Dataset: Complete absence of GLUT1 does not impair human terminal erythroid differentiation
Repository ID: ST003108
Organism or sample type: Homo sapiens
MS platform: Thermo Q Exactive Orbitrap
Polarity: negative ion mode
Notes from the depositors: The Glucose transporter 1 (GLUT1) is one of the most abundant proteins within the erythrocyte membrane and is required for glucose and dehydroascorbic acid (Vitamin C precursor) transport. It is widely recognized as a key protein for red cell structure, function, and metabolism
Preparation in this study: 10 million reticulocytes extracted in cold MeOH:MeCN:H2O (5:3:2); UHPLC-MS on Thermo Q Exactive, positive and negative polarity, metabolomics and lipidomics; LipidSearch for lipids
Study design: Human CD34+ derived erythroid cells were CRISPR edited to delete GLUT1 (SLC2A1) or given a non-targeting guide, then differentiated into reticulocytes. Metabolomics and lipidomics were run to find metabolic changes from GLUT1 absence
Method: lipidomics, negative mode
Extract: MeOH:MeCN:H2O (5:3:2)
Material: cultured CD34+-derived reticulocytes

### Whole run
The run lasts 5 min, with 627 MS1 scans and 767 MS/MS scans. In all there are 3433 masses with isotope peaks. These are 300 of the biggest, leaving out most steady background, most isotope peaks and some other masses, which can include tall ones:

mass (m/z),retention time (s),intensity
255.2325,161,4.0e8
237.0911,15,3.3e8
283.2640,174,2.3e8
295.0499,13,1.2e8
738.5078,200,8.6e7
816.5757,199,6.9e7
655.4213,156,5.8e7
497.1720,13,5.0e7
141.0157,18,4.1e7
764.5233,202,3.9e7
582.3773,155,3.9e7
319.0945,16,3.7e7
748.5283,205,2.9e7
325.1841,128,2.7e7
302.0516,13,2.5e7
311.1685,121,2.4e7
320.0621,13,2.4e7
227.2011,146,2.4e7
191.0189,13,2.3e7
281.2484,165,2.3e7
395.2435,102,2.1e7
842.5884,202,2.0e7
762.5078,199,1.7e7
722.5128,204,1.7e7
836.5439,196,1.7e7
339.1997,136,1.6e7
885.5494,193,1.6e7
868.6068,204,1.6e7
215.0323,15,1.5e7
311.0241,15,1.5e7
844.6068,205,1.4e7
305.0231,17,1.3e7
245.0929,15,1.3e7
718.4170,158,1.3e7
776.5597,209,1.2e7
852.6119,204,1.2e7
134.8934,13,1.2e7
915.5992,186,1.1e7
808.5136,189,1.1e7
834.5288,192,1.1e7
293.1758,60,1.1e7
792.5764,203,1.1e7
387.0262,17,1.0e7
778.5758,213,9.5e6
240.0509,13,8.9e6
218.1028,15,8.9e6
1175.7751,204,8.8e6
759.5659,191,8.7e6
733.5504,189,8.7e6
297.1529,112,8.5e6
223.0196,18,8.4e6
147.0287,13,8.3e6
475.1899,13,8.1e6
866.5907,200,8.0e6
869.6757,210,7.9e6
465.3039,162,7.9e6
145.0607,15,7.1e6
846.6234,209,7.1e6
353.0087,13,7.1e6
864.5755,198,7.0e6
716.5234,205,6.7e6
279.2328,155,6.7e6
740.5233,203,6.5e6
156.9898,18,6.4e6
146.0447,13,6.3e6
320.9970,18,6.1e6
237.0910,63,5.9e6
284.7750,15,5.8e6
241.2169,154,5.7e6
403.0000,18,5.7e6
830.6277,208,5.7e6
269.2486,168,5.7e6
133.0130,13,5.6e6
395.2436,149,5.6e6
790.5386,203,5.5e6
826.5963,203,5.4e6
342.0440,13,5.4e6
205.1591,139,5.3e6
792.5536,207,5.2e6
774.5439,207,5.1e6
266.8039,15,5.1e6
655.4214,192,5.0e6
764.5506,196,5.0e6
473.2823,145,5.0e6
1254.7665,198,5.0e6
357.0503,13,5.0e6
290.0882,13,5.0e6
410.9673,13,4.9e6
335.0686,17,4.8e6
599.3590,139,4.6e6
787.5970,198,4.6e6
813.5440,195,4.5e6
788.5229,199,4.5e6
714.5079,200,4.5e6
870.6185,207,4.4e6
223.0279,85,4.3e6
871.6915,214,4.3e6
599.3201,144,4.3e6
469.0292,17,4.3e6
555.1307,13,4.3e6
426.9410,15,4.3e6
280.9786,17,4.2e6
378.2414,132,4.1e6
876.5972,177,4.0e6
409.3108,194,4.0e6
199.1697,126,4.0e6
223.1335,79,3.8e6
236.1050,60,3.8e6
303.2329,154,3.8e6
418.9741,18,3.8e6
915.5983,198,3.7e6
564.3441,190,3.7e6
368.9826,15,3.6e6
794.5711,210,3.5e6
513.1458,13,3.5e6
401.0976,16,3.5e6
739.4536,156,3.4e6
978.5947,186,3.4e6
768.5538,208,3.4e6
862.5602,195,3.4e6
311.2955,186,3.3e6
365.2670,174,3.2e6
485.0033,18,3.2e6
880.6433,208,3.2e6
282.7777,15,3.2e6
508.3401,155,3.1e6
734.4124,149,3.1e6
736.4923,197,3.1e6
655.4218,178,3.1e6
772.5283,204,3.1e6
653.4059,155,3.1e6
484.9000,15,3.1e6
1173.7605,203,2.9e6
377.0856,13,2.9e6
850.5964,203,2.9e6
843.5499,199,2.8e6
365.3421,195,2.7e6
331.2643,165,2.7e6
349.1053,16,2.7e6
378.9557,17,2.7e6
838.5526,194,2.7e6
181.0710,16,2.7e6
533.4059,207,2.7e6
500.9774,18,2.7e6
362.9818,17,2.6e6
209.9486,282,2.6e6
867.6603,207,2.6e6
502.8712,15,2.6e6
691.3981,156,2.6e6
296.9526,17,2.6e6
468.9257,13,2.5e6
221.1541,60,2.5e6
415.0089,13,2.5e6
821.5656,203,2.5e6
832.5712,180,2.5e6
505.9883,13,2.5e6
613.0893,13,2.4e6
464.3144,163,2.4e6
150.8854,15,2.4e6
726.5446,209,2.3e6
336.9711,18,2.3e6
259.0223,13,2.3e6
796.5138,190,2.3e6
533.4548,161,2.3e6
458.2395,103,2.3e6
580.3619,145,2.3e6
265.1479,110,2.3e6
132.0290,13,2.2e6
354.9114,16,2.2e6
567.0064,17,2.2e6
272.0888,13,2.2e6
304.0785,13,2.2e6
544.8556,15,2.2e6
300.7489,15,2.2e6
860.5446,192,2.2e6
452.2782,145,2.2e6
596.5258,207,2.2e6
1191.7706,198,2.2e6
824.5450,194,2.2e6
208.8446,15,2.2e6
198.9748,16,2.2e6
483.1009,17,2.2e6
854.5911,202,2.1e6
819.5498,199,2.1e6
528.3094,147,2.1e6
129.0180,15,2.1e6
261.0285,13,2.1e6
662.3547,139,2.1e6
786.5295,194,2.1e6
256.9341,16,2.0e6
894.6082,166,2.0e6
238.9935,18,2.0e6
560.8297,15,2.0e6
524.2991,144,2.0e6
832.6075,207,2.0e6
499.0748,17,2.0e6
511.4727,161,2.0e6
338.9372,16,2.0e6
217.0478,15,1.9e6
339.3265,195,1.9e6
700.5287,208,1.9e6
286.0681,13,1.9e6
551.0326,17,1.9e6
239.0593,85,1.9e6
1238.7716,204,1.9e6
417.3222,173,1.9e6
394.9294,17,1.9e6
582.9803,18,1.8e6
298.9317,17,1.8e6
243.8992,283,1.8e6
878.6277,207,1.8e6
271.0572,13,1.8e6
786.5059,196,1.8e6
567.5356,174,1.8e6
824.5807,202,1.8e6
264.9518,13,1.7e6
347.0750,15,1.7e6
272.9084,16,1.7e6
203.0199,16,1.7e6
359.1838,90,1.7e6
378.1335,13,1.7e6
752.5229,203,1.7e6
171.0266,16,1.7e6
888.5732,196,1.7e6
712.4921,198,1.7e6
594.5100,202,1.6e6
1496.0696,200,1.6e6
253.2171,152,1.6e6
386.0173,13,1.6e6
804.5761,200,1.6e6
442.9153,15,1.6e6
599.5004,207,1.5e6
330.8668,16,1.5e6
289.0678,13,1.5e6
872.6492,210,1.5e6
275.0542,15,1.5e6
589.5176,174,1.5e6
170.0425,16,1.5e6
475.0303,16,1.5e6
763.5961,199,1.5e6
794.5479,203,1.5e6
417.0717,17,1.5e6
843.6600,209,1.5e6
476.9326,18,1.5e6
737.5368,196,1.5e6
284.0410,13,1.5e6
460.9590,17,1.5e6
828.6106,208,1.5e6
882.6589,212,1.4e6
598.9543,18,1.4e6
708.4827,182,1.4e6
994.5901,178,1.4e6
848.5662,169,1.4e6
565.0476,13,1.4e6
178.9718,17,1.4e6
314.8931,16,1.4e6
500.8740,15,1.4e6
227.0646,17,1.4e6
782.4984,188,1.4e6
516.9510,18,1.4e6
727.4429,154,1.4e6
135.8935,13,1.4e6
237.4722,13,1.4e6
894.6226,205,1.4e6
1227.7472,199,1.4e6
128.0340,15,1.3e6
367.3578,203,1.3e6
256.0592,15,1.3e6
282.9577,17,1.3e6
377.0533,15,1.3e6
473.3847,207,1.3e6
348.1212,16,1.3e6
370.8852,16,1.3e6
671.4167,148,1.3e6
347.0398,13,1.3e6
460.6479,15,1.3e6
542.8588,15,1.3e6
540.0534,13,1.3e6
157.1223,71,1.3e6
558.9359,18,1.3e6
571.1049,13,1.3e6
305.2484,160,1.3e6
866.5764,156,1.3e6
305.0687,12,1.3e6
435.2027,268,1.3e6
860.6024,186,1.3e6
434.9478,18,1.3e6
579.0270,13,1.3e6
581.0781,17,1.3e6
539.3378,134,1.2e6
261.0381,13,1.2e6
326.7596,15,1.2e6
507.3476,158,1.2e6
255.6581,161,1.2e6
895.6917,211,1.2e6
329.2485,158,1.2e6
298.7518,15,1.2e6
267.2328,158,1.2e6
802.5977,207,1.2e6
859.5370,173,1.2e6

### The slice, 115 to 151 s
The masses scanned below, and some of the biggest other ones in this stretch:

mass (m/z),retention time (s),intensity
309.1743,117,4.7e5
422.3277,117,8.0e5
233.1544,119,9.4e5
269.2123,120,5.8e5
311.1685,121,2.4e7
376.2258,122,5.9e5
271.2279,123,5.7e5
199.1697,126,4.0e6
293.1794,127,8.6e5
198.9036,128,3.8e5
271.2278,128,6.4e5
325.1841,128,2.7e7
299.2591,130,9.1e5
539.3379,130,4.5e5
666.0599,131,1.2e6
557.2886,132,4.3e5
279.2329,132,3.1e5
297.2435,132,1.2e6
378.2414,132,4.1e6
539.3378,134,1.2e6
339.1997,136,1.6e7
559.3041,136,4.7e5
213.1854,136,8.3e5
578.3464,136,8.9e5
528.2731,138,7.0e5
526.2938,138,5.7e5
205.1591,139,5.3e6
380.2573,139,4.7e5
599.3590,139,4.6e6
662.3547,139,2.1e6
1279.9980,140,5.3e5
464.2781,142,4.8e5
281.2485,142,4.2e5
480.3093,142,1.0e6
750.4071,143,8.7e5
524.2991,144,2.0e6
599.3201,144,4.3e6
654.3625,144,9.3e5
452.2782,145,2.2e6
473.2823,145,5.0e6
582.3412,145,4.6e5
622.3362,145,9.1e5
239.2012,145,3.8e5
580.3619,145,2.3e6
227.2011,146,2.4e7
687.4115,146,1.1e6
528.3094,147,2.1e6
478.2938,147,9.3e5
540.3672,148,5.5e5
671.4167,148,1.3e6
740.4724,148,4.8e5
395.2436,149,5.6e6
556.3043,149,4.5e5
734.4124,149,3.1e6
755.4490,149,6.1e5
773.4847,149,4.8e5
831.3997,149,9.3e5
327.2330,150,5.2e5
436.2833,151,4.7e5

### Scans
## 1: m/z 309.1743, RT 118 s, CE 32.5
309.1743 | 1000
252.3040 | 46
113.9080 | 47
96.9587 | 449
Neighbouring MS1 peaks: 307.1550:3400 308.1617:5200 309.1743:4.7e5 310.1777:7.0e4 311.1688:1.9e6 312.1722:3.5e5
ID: C14H29O5S-; most likely C14H30O5S as [M-H]-. No structure assigned. A better scan would help confirm this. Confidence 0.75.
Fragment ions: m/z 96.9587 HO4S-; m/z 309.1743 C14H29O5S- precursor

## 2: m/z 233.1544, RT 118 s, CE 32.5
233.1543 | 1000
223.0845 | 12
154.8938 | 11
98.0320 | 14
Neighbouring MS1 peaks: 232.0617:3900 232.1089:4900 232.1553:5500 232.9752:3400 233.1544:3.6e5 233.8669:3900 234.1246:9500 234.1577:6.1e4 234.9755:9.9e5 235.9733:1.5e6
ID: Best ion formula, uncertain: C15H21O2-. A better scan would help confirm this.

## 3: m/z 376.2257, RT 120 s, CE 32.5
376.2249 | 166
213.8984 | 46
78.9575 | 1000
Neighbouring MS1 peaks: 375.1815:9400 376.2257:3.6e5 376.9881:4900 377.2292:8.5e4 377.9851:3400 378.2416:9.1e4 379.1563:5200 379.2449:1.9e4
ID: Best ion formula, uncertain: C18H35NO5P-. A better scan would help confirm this. Some main peaks are unassigned, so the spectrum may be mixed.

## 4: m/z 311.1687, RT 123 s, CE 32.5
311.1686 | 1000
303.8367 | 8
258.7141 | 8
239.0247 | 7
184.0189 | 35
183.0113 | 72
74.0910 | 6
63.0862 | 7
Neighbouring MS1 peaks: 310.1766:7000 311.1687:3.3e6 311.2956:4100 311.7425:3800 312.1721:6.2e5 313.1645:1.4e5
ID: Best ion formula, uncertain: C17H27O3S-. Confidence 0.59.
Fragment ions: m/z 183.0113 C8H7O3S-; m/z 184.0189 C8H8O3S-•; m/z 311.1686 C17H27O3S- precursor
Possible structures for C17H28O3S [M-H]- (probability): 4-undecan-3-ylbenzenesulfonic acid, CCCCCCCCC(CC)c1ccc(S(=O)(=O)O)cc1: 0.15; 4-undecylbenzenesulfonic acid, CCCCCCCCCCCc1ccc(S(=O)(=O)O)cc1: 0.05; 4-undecan-2-ylbenzenesulfonic acid, CCCCCCCCCC(C)c1ccc(S(=O)(=O)O)cc1: 0.04; something else: 0.76

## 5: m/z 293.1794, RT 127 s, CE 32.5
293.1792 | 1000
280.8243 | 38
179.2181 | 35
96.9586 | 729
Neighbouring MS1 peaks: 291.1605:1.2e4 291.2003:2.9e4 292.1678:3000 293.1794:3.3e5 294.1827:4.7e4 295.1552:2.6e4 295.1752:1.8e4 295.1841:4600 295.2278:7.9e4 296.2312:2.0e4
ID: Best ion formula, uncertain: C14H29O4S-.

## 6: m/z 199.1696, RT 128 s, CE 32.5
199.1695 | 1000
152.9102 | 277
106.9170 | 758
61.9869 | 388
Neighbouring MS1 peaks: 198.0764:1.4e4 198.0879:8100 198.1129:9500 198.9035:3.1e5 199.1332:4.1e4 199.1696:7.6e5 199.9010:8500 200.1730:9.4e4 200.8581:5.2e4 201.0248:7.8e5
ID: Best ion formula, uncertain: C12H23O2-. Some main peaks are unassigned, so the spectrum may be mixed.

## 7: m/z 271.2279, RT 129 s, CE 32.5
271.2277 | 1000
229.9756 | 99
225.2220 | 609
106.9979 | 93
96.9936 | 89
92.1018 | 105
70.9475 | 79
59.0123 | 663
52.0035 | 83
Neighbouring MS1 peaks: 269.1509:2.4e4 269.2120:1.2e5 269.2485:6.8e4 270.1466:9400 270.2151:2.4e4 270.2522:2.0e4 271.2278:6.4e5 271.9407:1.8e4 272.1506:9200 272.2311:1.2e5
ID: Best ion formula, uncertain: C16H31O3-.

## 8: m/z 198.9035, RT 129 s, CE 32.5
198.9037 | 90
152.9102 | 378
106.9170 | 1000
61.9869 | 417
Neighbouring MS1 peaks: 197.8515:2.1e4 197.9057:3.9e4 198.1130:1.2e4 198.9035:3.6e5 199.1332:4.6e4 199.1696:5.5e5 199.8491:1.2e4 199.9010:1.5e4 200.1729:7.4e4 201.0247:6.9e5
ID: Reads as inorganic or metal-containing ion. Confidence 0.80. The spectrum may be mixed.

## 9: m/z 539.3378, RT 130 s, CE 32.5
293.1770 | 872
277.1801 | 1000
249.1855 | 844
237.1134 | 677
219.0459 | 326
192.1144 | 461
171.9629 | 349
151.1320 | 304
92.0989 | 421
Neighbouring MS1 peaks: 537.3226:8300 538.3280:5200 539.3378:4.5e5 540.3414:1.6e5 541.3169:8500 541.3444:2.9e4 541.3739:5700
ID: Best ion formula, uncertain: C33H47O6-. Another ion of the same compound would help confirm this.

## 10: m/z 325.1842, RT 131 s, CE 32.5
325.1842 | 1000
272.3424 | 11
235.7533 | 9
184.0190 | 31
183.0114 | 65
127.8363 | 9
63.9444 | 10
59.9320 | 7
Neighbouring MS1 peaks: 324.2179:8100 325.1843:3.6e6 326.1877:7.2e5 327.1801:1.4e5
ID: [M-H]- of C18H30O3S; a weak lead is Dodecylbenzenesulfonic acid, CCCCCCCCCCCCc1ccc(S(=O)(=O)O)cc1 or something close to it. Confidence 0.55. Likely class: Benzene and substituted derivatives.
Fragment ions: m/z 183.0114 C8H7O3S-; m/z 184.0190 C8H8O3S-•; m/z 325.1842 C18H29O3S- precursor

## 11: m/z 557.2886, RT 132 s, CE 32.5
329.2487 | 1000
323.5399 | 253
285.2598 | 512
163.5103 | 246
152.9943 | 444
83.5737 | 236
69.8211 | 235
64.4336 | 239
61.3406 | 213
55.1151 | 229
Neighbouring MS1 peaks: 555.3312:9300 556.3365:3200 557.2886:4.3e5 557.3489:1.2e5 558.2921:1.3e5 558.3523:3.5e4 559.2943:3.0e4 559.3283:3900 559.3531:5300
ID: The ion is C28H46O9P-.

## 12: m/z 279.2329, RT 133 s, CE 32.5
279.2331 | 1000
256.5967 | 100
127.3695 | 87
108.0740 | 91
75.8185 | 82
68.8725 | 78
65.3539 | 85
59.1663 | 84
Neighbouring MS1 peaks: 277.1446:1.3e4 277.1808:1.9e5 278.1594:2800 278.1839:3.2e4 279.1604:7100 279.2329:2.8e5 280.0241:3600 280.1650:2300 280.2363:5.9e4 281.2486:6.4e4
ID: The ion is C18H31O2-. Another ion of the same compound would help confirm this.

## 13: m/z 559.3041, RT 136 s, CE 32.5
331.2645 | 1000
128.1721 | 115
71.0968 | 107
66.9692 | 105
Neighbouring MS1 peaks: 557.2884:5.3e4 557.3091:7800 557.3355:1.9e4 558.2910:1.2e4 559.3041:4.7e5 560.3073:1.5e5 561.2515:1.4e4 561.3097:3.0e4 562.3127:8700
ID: Best ion formula, uncertain: C28H48O9P-.

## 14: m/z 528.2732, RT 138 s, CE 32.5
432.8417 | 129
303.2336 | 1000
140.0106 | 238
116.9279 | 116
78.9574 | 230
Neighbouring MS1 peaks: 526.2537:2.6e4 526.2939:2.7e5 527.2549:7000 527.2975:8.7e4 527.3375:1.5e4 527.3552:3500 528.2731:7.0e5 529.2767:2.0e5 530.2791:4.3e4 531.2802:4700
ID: Best ion formula, uncertain: C26H43NO8P-. A better scan would help confirm this.

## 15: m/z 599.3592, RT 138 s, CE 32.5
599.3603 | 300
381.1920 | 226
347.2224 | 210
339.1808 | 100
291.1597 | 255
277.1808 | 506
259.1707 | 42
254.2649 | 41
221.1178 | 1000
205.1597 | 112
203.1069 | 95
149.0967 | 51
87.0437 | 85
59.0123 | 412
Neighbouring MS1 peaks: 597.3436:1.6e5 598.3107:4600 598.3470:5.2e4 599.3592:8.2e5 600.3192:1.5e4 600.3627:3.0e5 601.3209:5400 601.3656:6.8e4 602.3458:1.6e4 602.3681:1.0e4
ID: C35H51O8-; most likely C35H52O8 as [M-H]-. No structure assigned. Confidence 0.85. Likely class: Benzene and substituted derivatives.
Fragment ions: m/z 149.0967 C10H13O-; m/z 203.1069 C13H15O2-; m/z 205.1597 C14H21O-; m/z 221.1178 C13H17O3-; m/z 277.1808 C17H25O3-; m/z 291.1597 C17H23O4-; m/z 339.1808 C18H27O6-; m/z 347.2224 C21H31O4-; m/z 599.3603 C35H51O8- precursor
Possible structures for C35H52O8 [M-H]- (probability): CC(C)(C)c1cc(CCC(=O)OCC(CO)(CO)COC(=O)CCc2cc(C(C)(C)C)c(O)c(C(C)(C)C)c2)ccc1O (in silico): 0.16; something else: 0.84

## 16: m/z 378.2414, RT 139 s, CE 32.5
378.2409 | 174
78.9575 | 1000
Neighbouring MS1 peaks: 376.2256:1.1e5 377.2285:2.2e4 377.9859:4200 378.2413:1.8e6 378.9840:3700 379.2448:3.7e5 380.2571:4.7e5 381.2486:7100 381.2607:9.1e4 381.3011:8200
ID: The ion is C18H37NO5P-. Some main peaks are unassigned, so the spectrum may be mixed.

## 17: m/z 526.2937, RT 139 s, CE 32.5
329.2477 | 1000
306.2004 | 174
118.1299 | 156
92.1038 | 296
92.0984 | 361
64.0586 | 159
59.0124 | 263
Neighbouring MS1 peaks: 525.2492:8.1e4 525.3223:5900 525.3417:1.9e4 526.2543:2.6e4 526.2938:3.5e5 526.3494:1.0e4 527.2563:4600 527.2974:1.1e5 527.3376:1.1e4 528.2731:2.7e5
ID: Tentatively the lipid LPE 22:5 (C27H46NO7P, [M-H]-).

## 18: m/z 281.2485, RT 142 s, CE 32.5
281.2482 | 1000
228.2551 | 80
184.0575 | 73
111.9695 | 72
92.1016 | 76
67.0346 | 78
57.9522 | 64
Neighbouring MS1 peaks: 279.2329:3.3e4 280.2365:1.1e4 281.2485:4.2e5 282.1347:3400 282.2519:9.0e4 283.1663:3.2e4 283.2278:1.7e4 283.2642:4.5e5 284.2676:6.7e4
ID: Best ion formula, uncertain: C18H33O2-.

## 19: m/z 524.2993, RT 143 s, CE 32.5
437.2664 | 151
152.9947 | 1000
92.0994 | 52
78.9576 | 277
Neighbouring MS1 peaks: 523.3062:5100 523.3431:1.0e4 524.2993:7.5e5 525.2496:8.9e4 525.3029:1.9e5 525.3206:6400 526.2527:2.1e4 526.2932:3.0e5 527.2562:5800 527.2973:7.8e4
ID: Probably LPS 18:0, C24H48NO9P, as [M-H]-. Confidence 0.86.
Fragment ions: m/z 152.9947 C3H6O5P-; m/z 437.2664 C21H42O7P-

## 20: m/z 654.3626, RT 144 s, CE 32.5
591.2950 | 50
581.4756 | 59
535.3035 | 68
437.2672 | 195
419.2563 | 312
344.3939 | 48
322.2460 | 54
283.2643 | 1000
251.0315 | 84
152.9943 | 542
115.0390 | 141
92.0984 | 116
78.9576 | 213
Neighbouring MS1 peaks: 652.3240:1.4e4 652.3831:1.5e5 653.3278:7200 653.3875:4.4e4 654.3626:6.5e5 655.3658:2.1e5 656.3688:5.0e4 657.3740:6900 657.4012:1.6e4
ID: Best ion formula, uncertain: C30H57NO12P-.

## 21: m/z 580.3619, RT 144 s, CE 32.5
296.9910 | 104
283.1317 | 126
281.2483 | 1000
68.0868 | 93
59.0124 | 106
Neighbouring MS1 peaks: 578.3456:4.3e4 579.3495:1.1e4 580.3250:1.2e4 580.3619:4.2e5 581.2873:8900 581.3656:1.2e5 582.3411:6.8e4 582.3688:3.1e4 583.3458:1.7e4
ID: Best ion formula, uncertain: C28H55NO9P-. Confidence 0.55.
Fragment ions: m/z 281.2483 C18H33O2-

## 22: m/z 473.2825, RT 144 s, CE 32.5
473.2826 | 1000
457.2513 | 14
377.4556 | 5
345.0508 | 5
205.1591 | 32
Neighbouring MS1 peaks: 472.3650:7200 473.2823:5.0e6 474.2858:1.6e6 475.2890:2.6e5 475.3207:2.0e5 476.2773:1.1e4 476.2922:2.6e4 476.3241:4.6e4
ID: Best ion formula, uncertain: C28H42O4P-. Confidence 0.72. Likely class: Organic phosphoric acids and derivatives.
Fragment ions: m/z 205.1591 C14H21O-; m/z 473.2826 C28H42O4P- precursor
Possible structures for C28H43O4P [M-H]- (probability): CC(C)(C)CC(C)(C)c1ccc(OP(=O)(O)Oc2ccc(C(C)(C)CC(C)(C)C)cc2)cc1: 0.33; bis(4-octylphenyl) hydrogen phosphate, CCCCCCCCc1ccc(OP(=O)(O)Oc2ccc(CCCCCCCC)cc2)cc1: 0.07; bis(2,4-ditert-butylphenyl) hydrogen phosphate, CC(C)(C)c1ccc(OP(=O)(O)Oc2ccc(C(C)(C)C)cc2C(C)(C)C)c(C(C)(C)C)c1: 0.05; bis(2,3-dibutylphenyl) hydrogen phosphate, CCCCc1cccc(OP(=O)(O)Oc2cccc(CCCC)c2CCCC)c1CCCC: 0.04; bis(2,6-dibutylphenyl) hydrogen phosphate, CCCCc1cccc(CCCC)c1OP(=O)(O)Oc1c(CCCC)cccc1CCCC: 0.03; something else: 0.48

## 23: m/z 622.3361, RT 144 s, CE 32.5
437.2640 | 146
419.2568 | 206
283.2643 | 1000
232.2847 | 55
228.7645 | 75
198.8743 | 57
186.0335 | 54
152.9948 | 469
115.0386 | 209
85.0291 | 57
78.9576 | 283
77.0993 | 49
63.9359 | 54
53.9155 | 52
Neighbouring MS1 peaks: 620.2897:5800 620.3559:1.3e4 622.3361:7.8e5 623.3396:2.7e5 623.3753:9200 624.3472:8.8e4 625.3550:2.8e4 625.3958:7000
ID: The ion is C29H53NO11P-.

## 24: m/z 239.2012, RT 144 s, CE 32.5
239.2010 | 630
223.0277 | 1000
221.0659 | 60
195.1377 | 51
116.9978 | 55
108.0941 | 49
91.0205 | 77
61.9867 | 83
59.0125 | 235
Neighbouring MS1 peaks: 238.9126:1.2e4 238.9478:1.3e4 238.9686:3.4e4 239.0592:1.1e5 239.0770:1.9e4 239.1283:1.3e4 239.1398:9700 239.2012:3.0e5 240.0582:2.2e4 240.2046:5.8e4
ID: C15H27O2-; most likely C15H28O2 as [M-H]-. No structure assigned. Some main peaks are unassigned, so the spectrum may be mixed.

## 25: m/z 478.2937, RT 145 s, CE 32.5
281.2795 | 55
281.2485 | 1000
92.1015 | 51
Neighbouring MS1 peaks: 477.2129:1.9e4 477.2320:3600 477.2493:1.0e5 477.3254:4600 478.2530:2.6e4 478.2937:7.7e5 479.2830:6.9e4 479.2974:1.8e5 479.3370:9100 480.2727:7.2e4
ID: Tentatively the lipid LPE 18:1 (C23H46NO7P, [M-H]-). A better scan would help confirm this. Confidence 0.52.
Fragment ions: m/z 281.2485 C18H33O2-

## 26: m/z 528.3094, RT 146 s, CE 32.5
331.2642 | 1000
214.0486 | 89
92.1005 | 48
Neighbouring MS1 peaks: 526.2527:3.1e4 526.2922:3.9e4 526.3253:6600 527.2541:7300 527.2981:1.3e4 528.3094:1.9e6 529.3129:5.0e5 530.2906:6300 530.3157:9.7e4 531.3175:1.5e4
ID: LPE 22:4, C27H48NO7P, [M-H]-; lysophosphatidylethanolamine by its class-specific fragments.
Fragment ions: m/z 214.0486 C5H13NO6P-

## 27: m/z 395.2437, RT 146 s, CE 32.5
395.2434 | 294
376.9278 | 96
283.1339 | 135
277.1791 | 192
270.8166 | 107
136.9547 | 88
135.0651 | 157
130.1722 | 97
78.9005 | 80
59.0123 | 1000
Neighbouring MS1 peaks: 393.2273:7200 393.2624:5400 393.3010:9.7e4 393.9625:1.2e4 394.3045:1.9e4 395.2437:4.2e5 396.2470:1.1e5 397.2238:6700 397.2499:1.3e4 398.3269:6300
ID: Best ion formula, uncertain: C22H35O6-. A better scan would help confirm this. Some main peaks are unassigned, so the spectrum may be mixed.

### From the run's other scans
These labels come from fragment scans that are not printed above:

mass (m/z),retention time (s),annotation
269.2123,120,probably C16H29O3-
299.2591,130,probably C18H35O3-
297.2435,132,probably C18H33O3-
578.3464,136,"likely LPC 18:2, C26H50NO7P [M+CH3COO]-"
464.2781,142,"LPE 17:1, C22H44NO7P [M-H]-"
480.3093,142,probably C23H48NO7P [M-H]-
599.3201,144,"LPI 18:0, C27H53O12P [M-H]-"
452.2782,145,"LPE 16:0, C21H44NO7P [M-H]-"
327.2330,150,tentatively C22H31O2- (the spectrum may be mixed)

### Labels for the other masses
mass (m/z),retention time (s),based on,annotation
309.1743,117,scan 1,probably C14H30O5S [M-H]-
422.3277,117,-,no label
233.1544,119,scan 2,tentatively C15H21O2-
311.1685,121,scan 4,tentatively C17H27O3S-
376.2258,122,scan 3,tentatively C18H35NO5P- (the spectrum may be mixed)
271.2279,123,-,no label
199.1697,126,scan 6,tentatively C12H23O2- (the spectrum may be mixed)
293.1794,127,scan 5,tentatively C14H29O4S-
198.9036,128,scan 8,probably an inorganic or metal-containing ion
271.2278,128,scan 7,tentatively C16H31O3-
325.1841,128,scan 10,"tentatively Dodecylbenzenesulfonic acid or an isomer, C18H30O3S [M-H]-, usually a lab contaminant"
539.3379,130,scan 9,tentatively C33H47O6-
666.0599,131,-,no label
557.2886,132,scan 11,probably C28H46O9P-
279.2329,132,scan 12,probably C18H31O2-
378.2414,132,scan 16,probably C18H37NO5P- (the spectrum may be mixed)
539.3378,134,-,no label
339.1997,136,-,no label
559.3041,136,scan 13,tentatively C28H48O9P-
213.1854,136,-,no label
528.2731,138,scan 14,tentatively C26H43NO8P-
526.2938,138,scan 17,"tentatively LPE 22:5, C27H46NO7P [M-H]-"
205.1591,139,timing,probably an in-source fragment of the molecule that gives 599.3590 (C35H52O8)
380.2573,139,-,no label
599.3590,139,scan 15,probably C35H52O8 [M-H]-
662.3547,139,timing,probably [M+NO3]- of the molecule that gives 599.3590 (C35H52O8)
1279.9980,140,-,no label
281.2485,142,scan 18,tentatively C18H33O2-
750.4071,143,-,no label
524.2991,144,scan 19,"likely LPS 18:0, C24H48NO9P [M-H]-"
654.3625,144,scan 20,tentatively C30H57NO12P-
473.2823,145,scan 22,tentatively C28H42O4P-
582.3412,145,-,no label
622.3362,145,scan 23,probably C29H53NO11P-
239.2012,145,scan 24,probably C15H28O2 [M-H]- (the spectrum may be mixed)
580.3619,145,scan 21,tentatively C28H55NO9P-
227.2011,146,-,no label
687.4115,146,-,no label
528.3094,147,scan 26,"LPE 22:4, C27H48NO7P [M-H]-"
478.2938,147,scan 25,"tentatively LPE 18:1, C23H46NO7P [M-H]-"
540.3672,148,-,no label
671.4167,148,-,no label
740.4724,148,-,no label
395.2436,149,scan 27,tentatively C22H35O6- (the spectrum may be mixed)
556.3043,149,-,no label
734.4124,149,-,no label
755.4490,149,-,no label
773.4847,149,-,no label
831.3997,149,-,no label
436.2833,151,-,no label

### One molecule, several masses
- At 139 s, 3 masses probably come from one molecule, C35H52O8: 599.3590 [M-H]-, 662.3547 [M+NO3]- and 205.1591 fragment.